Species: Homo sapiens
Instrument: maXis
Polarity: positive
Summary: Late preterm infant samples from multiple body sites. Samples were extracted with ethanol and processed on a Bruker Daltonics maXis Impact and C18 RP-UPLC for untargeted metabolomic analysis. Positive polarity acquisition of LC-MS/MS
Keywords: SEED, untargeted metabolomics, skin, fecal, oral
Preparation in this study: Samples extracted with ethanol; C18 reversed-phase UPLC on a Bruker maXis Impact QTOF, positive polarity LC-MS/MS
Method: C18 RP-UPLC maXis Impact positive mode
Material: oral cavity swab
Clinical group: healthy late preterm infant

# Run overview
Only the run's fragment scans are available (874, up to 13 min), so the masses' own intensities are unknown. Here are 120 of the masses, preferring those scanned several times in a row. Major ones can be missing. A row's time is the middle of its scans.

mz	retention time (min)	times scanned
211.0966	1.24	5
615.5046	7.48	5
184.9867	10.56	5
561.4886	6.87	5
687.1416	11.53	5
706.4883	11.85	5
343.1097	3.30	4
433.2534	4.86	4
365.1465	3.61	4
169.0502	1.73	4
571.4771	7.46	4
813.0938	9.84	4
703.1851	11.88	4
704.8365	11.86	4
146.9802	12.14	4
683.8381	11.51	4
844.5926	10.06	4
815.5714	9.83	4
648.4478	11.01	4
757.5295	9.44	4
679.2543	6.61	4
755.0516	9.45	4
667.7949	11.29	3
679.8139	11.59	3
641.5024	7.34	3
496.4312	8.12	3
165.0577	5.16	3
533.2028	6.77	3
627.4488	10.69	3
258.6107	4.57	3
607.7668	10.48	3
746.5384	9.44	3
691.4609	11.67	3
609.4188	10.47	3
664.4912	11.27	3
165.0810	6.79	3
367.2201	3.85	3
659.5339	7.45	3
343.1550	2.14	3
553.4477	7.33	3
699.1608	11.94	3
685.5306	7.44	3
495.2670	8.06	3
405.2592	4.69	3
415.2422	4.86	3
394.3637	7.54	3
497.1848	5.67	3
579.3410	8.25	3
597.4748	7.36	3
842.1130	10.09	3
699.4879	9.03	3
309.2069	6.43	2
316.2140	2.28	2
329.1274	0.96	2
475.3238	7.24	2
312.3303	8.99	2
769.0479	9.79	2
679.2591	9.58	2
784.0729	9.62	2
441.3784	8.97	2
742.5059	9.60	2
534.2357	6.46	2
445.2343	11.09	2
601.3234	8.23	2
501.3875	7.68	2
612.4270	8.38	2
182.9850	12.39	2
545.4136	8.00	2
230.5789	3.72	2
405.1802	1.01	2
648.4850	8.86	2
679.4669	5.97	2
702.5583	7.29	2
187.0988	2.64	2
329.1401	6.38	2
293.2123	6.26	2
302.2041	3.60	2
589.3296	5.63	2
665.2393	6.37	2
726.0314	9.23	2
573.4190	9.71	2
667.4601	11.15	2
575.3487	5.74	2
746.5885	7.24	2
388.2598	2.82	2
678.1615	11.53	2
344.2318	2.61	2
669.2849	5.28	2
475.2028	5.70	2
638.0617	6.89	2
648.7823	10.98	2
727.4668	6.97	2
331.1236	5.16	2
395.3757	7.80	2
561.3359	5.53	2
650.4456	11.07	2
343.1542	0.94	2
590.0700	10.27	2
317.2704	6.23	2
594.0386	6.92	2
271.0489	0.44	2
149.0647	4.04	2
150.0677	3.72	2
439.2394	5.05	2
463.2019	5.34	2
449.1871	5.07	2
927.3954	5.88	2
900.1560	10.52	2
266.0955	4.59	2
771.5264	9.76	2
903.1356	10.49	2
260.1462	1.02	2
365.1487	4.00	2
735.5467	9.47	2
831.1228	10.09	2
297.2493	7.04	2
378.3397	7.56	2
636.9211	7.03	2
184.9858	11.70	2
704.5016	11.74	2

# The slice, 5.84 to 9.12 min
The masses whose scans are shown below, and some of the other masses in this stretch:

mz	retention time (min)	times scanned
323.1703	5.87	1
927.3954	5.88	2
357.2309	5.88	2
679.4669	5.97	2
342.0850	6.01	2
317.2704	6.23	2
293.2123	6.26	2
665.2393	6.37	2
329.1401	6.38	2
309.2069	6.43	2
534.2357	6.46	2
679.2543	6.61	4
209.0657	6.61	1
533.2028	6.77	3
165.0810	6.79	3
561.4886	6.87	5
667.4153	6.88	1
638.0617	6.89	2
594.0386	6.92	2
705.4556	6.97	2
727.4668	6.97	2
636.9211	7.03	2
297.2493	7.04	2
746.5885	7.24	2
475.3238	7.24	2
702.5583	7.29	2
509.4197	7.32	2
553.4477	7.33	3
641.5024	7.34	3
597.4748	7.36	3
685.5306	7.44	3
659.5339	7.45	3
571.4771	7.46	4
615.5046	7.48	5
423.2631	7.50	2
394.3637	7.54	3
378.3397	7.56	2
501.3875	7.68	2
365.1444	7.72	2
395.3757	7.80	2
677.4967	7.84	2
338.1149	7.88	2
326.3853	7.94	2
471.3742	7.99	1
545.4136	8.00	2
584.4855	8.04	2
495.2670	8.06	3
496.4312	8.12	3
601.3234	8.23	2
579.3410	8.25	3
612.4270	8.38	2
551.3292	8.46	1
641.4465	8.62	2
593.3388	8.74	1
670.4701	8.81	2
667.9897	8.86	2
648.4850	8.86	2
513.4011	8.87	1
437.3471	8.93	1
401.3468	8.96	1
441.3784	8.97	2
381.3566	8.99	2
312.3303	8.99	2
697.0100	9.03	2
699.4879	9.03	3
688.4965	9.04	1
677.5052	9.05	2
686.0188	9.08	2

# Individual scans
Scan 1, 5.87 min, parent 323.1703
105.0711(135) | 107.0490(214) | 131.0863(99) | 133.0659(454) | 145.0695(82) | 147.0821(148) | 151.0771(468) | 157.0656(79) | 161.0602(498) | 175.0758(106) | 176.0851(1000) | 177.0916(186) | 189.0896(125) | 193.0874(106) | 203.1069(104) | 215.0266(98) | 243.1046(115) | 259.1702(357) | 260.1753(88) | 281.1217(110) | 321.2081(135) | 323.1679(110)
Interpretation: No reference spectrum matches. Ranked ion formulas (unconfirmed): C18H27O3S+ 0.15. Mass differences fit C3H6 to 281.1217.

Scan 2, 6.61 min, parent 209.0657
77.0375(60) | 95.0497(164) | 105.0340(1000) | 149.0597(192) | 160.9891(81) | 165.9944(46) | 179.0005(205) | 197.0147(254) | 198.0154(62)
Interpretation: Possibly a dimer of the ion at 105.0340. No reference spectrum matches. Ranked ion formulas (unconfirmed): C7H13O7+ 0.41; C8H9N4O3+ 0.16.

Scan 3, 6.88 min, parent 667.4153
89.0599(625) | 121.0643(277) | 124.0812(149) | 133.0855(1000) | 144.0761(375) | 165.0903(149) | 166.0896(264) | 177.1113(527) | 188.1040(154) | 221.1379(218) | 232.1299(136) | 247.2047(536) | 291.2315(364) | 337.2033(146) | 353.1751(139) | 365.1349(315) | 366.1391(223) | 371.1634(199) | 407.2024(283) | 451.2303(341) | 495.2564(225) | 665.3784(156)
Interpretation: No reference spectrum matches. No formula scored well. Low-mass fragments fit 89.0599 C4H9O2+.

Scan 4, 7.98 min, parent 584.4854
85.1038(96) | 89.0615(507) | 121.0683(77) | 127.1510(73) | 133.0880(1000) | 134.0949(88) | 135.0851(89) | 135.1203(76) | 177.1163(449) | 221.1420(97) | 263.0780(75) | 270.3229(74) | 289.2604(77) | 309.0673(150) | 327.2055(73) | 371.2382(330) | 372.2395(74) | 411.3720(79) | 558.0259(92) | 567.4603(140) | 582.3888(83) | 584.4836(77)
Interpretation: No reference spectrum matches. No formula scored well. Mass differences fit NH3 to 567.4603. Low-mass fragments fit 89.0615 C4H9O2+.

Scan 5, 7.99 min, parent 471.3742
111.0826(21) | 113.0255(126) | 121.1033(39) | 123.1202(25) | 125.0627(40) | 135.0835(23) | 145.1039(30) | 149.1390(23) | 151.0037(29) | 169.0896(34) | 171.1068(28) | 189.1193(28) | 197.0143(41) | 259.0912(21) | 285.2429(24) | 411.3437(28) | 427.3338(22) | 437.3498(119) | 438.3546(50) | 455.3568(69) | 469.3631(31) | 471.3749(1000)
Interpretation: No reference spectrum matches. No formula scored well. Low-mass fragments fit 149.1390 C5H17N4O+, 111.0826 C7H11O+.

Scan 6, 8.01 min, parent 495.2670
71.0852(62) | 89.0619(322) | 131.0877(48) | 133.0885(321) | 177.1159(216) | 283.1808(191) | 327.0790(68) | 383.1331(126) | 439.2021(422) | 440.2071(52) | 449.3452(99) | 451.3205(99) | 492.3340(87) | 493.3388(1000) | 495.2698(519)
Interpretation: The ion is C30H40O4P+. Much of the strong signal is not assigned to this ion.

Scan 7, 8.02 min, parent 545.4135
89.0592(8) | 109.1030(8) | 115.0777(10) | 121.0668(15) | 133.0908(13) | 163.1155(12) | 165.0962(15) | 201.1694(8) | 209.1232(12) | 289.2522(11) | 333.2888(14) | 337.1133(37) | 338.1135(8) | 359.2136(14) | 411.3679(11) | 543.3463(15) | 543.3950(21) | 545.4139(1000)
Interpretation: Ion formula probably C32H58NaO5+. Another ion of the same compound would help confirm this.

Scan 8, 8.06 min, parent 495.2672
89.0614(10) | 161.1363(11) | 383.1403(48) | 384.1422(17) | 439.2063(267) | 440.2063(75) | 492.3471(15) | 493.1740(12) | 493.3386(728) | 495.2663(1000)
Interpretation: The ion is C30H40O4P+. A better scan would help confirm this.

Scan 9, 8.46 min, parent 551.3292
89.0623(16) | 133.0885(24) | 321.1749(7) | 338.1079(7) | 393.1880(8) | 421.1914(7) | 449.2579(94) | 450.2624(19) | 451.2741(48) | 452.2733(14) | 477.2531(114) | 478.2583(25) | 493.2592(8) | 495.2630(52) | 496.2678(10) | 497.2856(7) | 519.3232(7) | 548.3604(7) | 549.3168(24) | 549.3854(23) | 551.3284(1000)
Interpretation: Likely formula C33H43FN2O4 ([M+H]+, ion C33H44FN2O4+). A better scan would help confirm this.
Candidates for C33H43FN2O4 [M+H]+, with the chance of each: 0.27 Cc1nc2c(cc(C3CCC(C)(C)CC3)n2C)c(-c2cc(F)c3c(c2C)CCCO3)c1C(OC(C)(C)C)C(=O)O; 0.73 something else
Peak assignments: 551.3284: C33H44FN2O4+ precursor; 519.3232: C32H43N2O4+ (CHF lost); 497.2856: C29H38FN2O4+ (C4H6 lost); 495.2630: C29H36FN2O4+ (C4H8 lost); 477.2531: C29H34FN2O3+ (C4H10O lost); 452.2733: C32H35FN+; 421.1914: C25H26FN2O3+; 393.1880: C25H26FO3+; 321.1749: C21H22FN2+

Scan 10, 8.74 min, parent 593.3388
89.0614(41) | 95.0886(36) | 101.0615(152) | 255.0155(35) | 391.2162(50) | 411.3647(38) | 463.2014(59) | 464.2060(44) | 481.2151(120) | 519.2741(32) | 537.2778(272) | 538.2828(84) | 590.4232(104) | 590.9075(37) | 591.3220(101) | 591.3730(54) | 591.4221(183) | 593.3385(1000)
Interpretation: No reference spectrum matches. No formula scored well. Mass differences fit C4H8 to 537.2778. Low-mass fragments fit 101.0615 C5H9O2+, 89.0614 C4H9O2+.

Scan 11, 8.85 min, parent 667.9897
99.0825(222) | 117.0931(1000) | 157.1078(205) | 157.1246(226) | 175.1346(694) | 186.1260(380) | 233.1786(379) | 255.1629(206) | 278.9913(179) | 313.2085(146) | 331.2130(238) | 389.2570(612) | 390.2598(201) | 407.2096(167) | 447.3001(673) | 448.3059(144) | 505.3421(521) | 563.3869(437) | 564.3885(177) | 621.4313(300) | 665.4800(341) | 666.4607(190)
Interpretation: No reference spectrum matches. No formula scored well. Low-mass fragments fit 117.0931 C6H13O2+, 99.0825 C6H11O+.

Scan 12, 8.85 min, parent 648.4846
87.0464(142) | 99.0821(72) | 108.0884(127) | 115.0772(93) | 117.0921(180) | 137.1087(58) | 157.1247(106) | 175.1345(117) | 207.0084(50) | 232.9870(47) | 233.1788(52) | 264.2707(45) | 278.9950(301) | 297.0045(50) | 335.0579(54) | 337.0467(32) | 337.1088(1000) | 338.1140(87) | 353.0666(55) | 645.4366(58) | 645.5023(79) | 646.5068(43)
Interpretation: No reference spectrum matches. No formula scored well. Low-mass fragments fit 137.1087 C8H13N2+, 115.0772 C6H11O2+.

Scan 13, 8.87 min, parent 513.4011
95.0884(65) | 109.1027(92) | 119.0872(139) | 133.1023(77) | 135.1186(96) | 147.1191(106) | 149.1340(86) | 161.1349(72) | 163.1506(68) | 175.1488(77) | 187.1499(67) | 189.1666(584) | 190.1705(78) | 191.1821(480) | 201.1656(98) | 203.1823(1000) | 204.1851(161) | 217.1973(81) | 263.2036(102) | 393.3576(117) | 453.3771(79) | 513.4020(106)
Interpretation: Ion formula probably C33H53O4+. Much of the strong signal is not assigned to this ion.

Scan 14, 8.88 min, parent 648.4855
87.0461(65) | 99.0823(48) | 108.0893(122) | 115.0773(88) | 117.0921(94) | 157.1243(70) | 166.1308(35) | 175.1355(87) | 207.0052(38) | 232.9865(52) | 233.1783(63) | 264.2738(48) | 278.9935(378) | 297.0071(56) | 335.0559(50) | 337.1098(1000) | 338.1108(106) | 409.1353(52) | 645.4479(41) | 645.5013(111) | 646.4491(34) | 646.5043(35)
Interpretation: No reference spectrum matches. No formula scored well. Low-mass fragments fit 157.1243 C9H17O2+, 115.0773 C6H11O2+, 87.0461 C4H7O2+.

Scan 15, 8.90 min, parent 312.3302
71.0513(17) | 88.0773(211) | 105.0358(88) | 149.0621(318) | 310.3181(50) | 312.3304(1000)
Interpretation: The ion is C20H42NO+. A better scan would help confirm this.

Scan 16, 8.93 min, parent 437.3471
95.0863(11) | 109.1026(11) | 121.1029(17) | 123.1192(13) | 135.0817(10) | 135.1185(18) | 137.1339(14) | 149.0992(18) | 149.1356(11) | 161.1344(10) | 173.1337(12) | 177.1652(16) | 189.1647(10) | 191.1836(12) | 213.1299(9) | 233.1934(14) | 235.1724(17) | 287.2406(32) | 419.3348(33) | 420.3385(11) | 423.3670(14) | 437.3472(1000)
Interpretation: Ion formula probably C30H45O2+.
Peak assignments: 437.3472: C30H45O2+ precursor; 419.3348: C30H43O+ (H2O lost); 287.2406: C20H31O+; 235.1724: C15H23O2+; 213.1299: C15H17O+; 189.1647: C14H21+; 177.1652: C13H21+; 173.1337: C13H17+; 161.1344: C12H17+; 137.1339: C10H17+; 135.1185: C10H15+; 135.0817: C9H11O+; 121.1029: C9H13+; 109.1026: C8H13+; 95.0863: C7H11+

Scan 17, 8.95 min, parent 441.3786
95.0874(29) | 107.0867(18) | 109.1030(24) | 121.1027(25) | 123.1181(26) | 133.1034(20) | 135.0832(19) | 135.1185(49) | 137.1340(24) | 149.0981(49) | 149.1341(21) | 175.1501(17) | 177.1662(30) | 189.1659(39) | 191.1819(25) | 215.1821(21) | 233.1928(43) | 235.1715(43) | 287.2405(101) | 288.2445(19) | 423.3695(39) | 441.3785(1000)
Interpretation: Likely 11-oxo-alpha-amyrin, CC1CCC2(C)CCC3(C)C(=CC(=O)C4C5(C)CCC(O)C(C)(C)C5CCC43C)C2C1C (C30H48O2, [M+H]+). Likely class: Prenol lipids.
Candidates for C30H48O2 [M+H]+, with the chance of each: 0.73 11-oxo-alpha-amyrin, CC1CCC2(C)CCC3(C)C(=CC(=O)C4C5(C)CCC(O)C(C)(C)C5CCC43C)C2C1C; 0.16 11-oxo-beta-amyrin, CC1(C)CCC2(C)CCC3(C)C(=CC(=O)C4C5(C)CCC(O)C(C)(C)C5CCC43C)C2C1; 0.11 something else
Peak assignments: 441.3785: C30H49O2+ precursor; 287.2405: C20H31O+; 235.1715: C15H23O2+; 233.1928: C16H25O+; 215.1821: C16H23+; 191.1819: C14H23+; 189.1659: C14H21+; 177.1662: C13H21+; 175.1501: C13H19+; 149.1341: C11H17+; 149.0981: C10H13O+; 137.1340: C10H17+; 135.1185: C10H15+; 123.1181: C9H15+; 121.1027: C9H13+; 109.1030: C8H13+; 107.0867: C8H11+; 95.0874: C7H11+

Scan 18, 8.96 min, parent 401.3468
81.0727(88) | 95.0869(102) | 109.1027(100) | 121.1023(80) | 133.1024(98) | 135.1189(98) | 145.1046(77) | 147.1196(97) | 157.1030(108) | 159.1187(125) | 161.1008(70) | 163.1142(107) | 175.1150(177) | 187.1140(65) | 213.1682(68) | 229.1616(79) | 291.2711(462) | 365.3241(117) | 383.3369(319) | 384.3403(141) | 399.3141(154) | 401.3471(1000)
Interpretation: Likely formula C27H44O2 ([M+H]+, ion C27H45O2+). Likely class: Steroids and steroid derivatives. A better scan would help confirm this.
Candidates for C27H44O2 [M+H]+, with the chance of each: 0.46 7-Oxocholesterol, CC(C)CCCC(C)C1CCC2C3C(=O)C=C4CC(O)CCC4(C)C3CCC12C; 0.09 CC(C)CCCC(C)C1CC(O)C2C3CC=C4CC(=O)CCC4(C)C3CCC12C; 0.05 CC(C)CCCC(C)C1CCC2C3=C(C(=O)CC21C)C1(C)CCC(O)CC1CC3; 0.03 CC(C)CCCC(C)C1CCC2C3C(=O)C=C4CCCC(O)C4(C)C3CCC12C; 0.37 something else
Peak assignments: 365.3241: C27H41+ (2 H2O lost); 291.2711: C20H35O+; 229.1616: C16H21O+; 187.1140: C13H15O+; 159.1187: C12H15+; 157.1030: C12H13+; 135.1189: C10H15+; 133.1024: C10H13+; 121.1023: C9H13+; 109.1027: C8H13+; 95.0869: C7H11+

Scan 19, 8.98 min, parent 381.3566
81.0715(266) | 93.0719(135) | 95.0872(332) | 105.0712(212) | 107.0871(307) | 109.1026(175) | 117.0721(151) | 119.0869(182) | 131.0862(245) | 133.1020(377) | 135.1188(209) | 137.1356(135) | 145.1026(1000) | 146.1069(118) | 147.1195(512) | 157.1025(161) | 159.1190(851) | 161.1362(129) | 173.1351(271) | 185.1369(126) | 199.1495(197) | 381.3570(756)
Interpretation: Likely formula C28H48O2 ([M+H-2H2O]+, ion C28H45+).
Peak assignments: 199.1495: C15H19+; 159.1190: C12H15+; 157.1025: C12H13+; 145.1026: C11H13+; 135.1188: C10H15+; 133.1020: C10H13+; 131.0862: C10H11+; 119.0869: C9H11+; 109.1026: C8H13+; 107.0871: C8H11+; 105.0712: C8H9+; 95.0872: C7H11+; 93.0719: C7H9+; 81.0715: C6H9+

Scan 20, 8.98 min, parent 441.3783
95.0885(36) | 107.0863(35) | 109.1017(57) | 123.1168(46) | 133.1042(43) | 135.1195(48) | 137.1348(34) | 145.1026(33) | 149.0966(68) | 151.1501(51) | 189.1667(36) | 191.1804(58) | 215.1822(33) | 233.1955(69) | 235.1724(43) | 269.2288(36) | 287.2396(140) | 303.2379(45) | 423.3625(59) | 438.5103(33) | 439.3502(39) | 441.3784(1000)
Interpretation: Tentatively 11-oxo-alpha-amyrin, CC1CCC2(C)CCC3(C)C(=CC(=O)C4C5(C)CCC(O)C(C)(C)C5CCC43C)C2C1C or a related isomer (C30H48O2, [M+H]+). Likely class: Prenol lipids.
Candidates for C30H48O2 [M+H]+, with the chance of each: 0.11 11-oxo-alpha-amyrin, CC1CCC2(C)CCC3(C)C(=CC(=O)C4C5(C)CCC(O)C(C)(C)C5CCC43C)C2C1C; 0.07 11-oxo-beta-amyrin, CC1(C)CCC2(C)CCC3(C)C(=CC(=O)C4C5(C)CCC(O)C(C)(C)C5CCC43C)C2C1; 0.82 something else
Peak assignments: 441.3784: C30H49O2+ precursor; 423.3625: C30H47O+ (H2O lost); 287.2396: C20H31O+; 269.2288: C20H29+; 235.1724: C15H23O2+; 215.1822: C16H23+; 191.1804: C14H23+; 151.1501: C11H19+; 149.0966: C10H13O+; 145.1026: C11H13+; 123.1168: C9H15+; 109.1017: C8H13+; 107.0863: C8H11+

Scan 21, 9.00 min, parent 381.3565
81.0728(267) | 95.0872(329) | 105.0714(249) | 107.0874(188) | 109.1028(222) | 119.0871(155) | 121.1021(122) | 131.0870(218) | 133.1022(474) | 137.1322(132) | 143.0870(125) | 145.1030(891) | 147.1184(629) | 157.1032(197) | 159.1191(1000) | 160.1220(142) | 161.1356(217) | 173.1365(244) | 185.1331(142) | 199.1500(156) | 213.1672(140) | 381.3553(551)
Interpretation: Likely formula C28H48O2 ([M+H-2H2O]+, ion C28H45+).
Peak assignments: 381.3553: C28H45+ precursor; 199.1500: C15H19+; 185.1331: C14H17+; 157.1032: C12H13+; 147.1184: C11H15+; 145.1030: C11H13+; 143.0870: C11H11+; 137.1322: C10H17+; 133.1022: C10H13+; 131.0870: C10H11+; 121.1021: C9H13+; 119.0871: C9H11+; 109.1028: C8H13+; 107.0874: C8H11+; 105.0714: C8H9+; 95.0872: C7H11+

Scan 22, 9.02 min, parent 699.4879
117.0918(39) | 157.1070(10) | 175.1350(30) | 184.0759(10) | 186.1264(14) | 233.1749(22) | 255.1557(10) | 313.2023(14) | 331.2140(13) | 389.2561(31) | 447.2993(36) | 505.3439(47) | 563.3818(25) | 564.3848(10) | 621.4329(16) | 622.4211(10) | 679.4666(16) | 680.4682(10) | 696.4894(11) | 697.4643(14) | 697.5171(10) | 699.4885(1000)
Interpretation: Ion formula probably C39H72O8P+. Another ion of the same compound would help confirm this.

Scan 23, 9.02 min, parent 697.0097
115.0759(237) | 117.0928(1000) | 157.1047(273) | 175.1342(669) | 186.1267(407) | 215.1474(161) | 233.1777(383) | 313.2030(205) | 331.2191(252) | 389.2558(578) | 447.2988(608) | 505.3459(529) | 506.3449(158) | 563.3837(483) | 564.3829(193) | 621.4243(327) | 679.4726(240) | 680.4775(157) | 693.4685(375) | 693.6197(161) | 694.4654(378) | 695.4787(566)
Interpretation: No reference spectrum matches. No formula scored well. Low-mass fragments fit 117.0928 C6H13O2+.

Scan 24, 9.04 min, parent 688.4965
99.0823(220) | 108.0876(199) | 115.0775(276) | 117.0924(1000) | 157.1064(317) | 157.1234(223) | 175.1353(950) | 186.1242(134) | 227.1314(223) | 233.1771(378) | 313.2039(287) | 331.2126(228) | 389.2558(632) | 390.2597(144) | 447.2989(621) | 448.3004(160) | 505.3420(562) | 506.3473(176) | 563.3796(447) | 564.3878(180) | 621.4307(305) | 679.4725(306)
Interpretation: Ion formula probably C37H70NO10+. Another ion of the same compound would help confirm this.
Peak assignments: 621.4307: C36H61O8+; 563.3796: C29H55O10+; 505.3420: C26H49O9+; 447.2989: C23H43O8+; 389.2558: C20H37O7+; 331.2126: C17H31O6+; 233.1771: C12H25O4+; 157.1234: C9H17O2+; 117.0924: C6H13O2+; 99.0823: C6H11O+

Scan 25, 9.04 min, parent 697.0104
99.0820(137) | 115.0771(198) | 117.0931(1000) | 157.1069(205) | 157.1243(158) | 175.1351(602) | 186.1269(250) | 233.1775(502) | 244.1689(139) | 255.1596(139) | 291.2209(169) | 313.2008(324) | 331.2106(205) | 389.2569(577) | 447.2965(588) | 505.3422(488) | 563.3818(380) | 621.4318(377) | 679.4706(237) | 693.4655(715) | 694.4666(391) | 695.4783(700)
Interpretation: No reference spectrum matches. No formula scored well. Low-mass fragments fit 157.1243 C9H17O2+, 117.0931 C6H13O2+.

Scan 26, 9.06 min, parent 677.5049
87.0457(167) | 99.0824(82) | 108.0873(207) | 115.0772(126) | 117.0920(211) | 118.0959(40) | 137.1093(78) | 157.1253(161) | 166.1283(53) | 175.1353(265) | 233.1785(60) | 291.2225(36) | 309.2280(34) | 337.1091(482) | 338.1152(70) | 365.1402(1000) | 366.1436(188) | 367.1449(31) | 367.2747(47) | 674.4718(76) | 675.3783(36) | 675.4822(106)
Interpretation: Ion formula probably C37H70N2NaO7+. A better scan would help confirm this.

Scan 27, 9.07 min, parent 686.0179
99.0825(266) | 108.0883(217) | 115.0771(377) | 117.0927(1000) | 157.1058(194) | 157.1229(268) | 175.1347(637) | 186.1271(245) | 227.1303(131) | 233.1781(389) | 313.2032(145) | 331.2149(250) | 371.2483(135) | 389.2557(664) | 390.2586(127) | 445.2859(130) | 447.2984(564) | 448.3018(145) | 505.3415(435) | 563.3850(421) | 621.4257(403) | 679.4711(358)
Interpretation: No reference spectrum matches. No formula scored well. Low-mass fragments fit 99.0825 C6H11O+.

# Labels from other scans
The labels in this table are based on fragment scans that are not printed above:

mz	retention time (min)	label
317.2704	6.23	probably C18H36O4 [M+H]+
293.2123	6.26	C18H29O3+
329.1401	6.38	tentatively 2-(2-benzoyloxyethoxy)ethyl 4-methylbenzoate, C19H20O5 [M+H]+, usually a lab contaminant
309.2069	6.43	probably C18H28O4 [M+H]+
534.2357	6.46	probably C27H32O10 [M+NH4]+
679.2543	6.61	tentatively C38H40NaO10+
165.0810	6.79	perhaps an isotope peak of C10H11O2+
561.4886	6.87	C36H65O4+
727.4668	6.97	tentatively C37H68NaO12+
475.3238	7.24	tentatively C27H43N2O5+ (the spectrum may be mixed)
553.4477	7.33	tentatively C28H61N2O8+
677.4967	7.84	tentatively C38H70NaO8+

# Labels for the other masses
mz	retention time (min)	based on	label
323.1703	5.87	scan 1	not assigned
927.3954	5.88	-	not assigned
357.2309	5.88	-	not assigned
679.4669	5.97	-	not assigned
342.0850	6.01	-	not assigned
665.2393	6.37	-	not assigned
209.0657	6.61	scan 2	not assigned
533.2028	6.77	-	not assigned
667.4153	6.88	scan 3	not assigned
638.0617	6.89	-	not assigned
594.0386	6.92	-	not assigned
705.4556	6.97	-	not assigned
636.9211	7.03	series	likely a PEG-type polymer or detergent, in a series 44.026 Da apart in neutral mass
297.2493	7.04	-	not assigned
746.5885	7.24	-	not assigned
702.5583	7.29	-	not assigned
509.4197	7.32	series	likely a PEG-type polymer or detergent, in a series 44.026 Da apart in neutral mass
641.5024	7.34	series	likely a PEG-type polymer or detergent, in a series 44.026 Da apart in neutral mass
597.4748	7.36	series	likely a PEG-type polymer or detergent, in a series 44.026 Da apart in neutral mass
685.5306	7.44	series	likely a PEG-type polymer or detergent, in a series 44.026 Da apart in neutral mass
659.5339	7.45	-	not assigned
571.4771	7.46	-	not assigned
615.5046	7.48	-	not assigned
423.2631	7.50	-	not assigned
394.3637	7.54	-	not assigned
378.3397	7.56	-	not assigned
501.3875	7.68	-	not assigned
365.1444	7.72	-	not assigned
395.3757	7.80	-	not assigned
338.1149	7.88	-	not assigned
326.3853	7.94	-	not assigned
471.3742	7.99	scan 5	not assigned
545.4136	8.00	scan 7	tentatively C32H58NaO5+
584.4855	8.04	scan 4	not assigned
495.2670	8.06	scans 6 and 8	probably C30H40O4P+ (the spectrum may be mixed)
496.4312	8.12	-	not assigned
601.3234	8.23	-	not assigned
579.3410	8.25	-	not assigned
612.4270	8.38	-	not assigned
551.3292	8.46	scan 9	probably C33H43FN2O4 [M+H]+
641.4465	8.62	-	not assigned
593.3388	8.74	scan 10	not assigned
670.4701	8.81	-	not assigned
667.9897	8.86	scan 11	not assigned
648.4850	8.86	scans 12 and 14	not assigned
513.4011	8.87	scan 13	tentatively C33H53O4+ (the spectrum may be mixed)
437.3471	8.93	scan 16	tentatively C30H45O2+
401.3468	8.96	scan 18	probably C27H44O2 [M+H]+
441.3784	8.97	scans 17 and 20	likely 11-oxo-alpha-amyrin, C30H48O2 [M+H]+
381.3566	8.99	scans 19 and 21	probably C28H48O2 [M+H-2H2O]+
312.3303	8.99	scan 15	probably C20H42NO+
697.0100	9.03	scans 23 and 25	not assigned
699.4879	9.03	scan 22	tentatively C39H72O8P+
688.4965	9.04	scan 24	tentatively C37H70NO10+
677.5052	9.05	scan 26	tentatively C37H70N2NaO7+
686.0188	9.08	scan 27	not assigned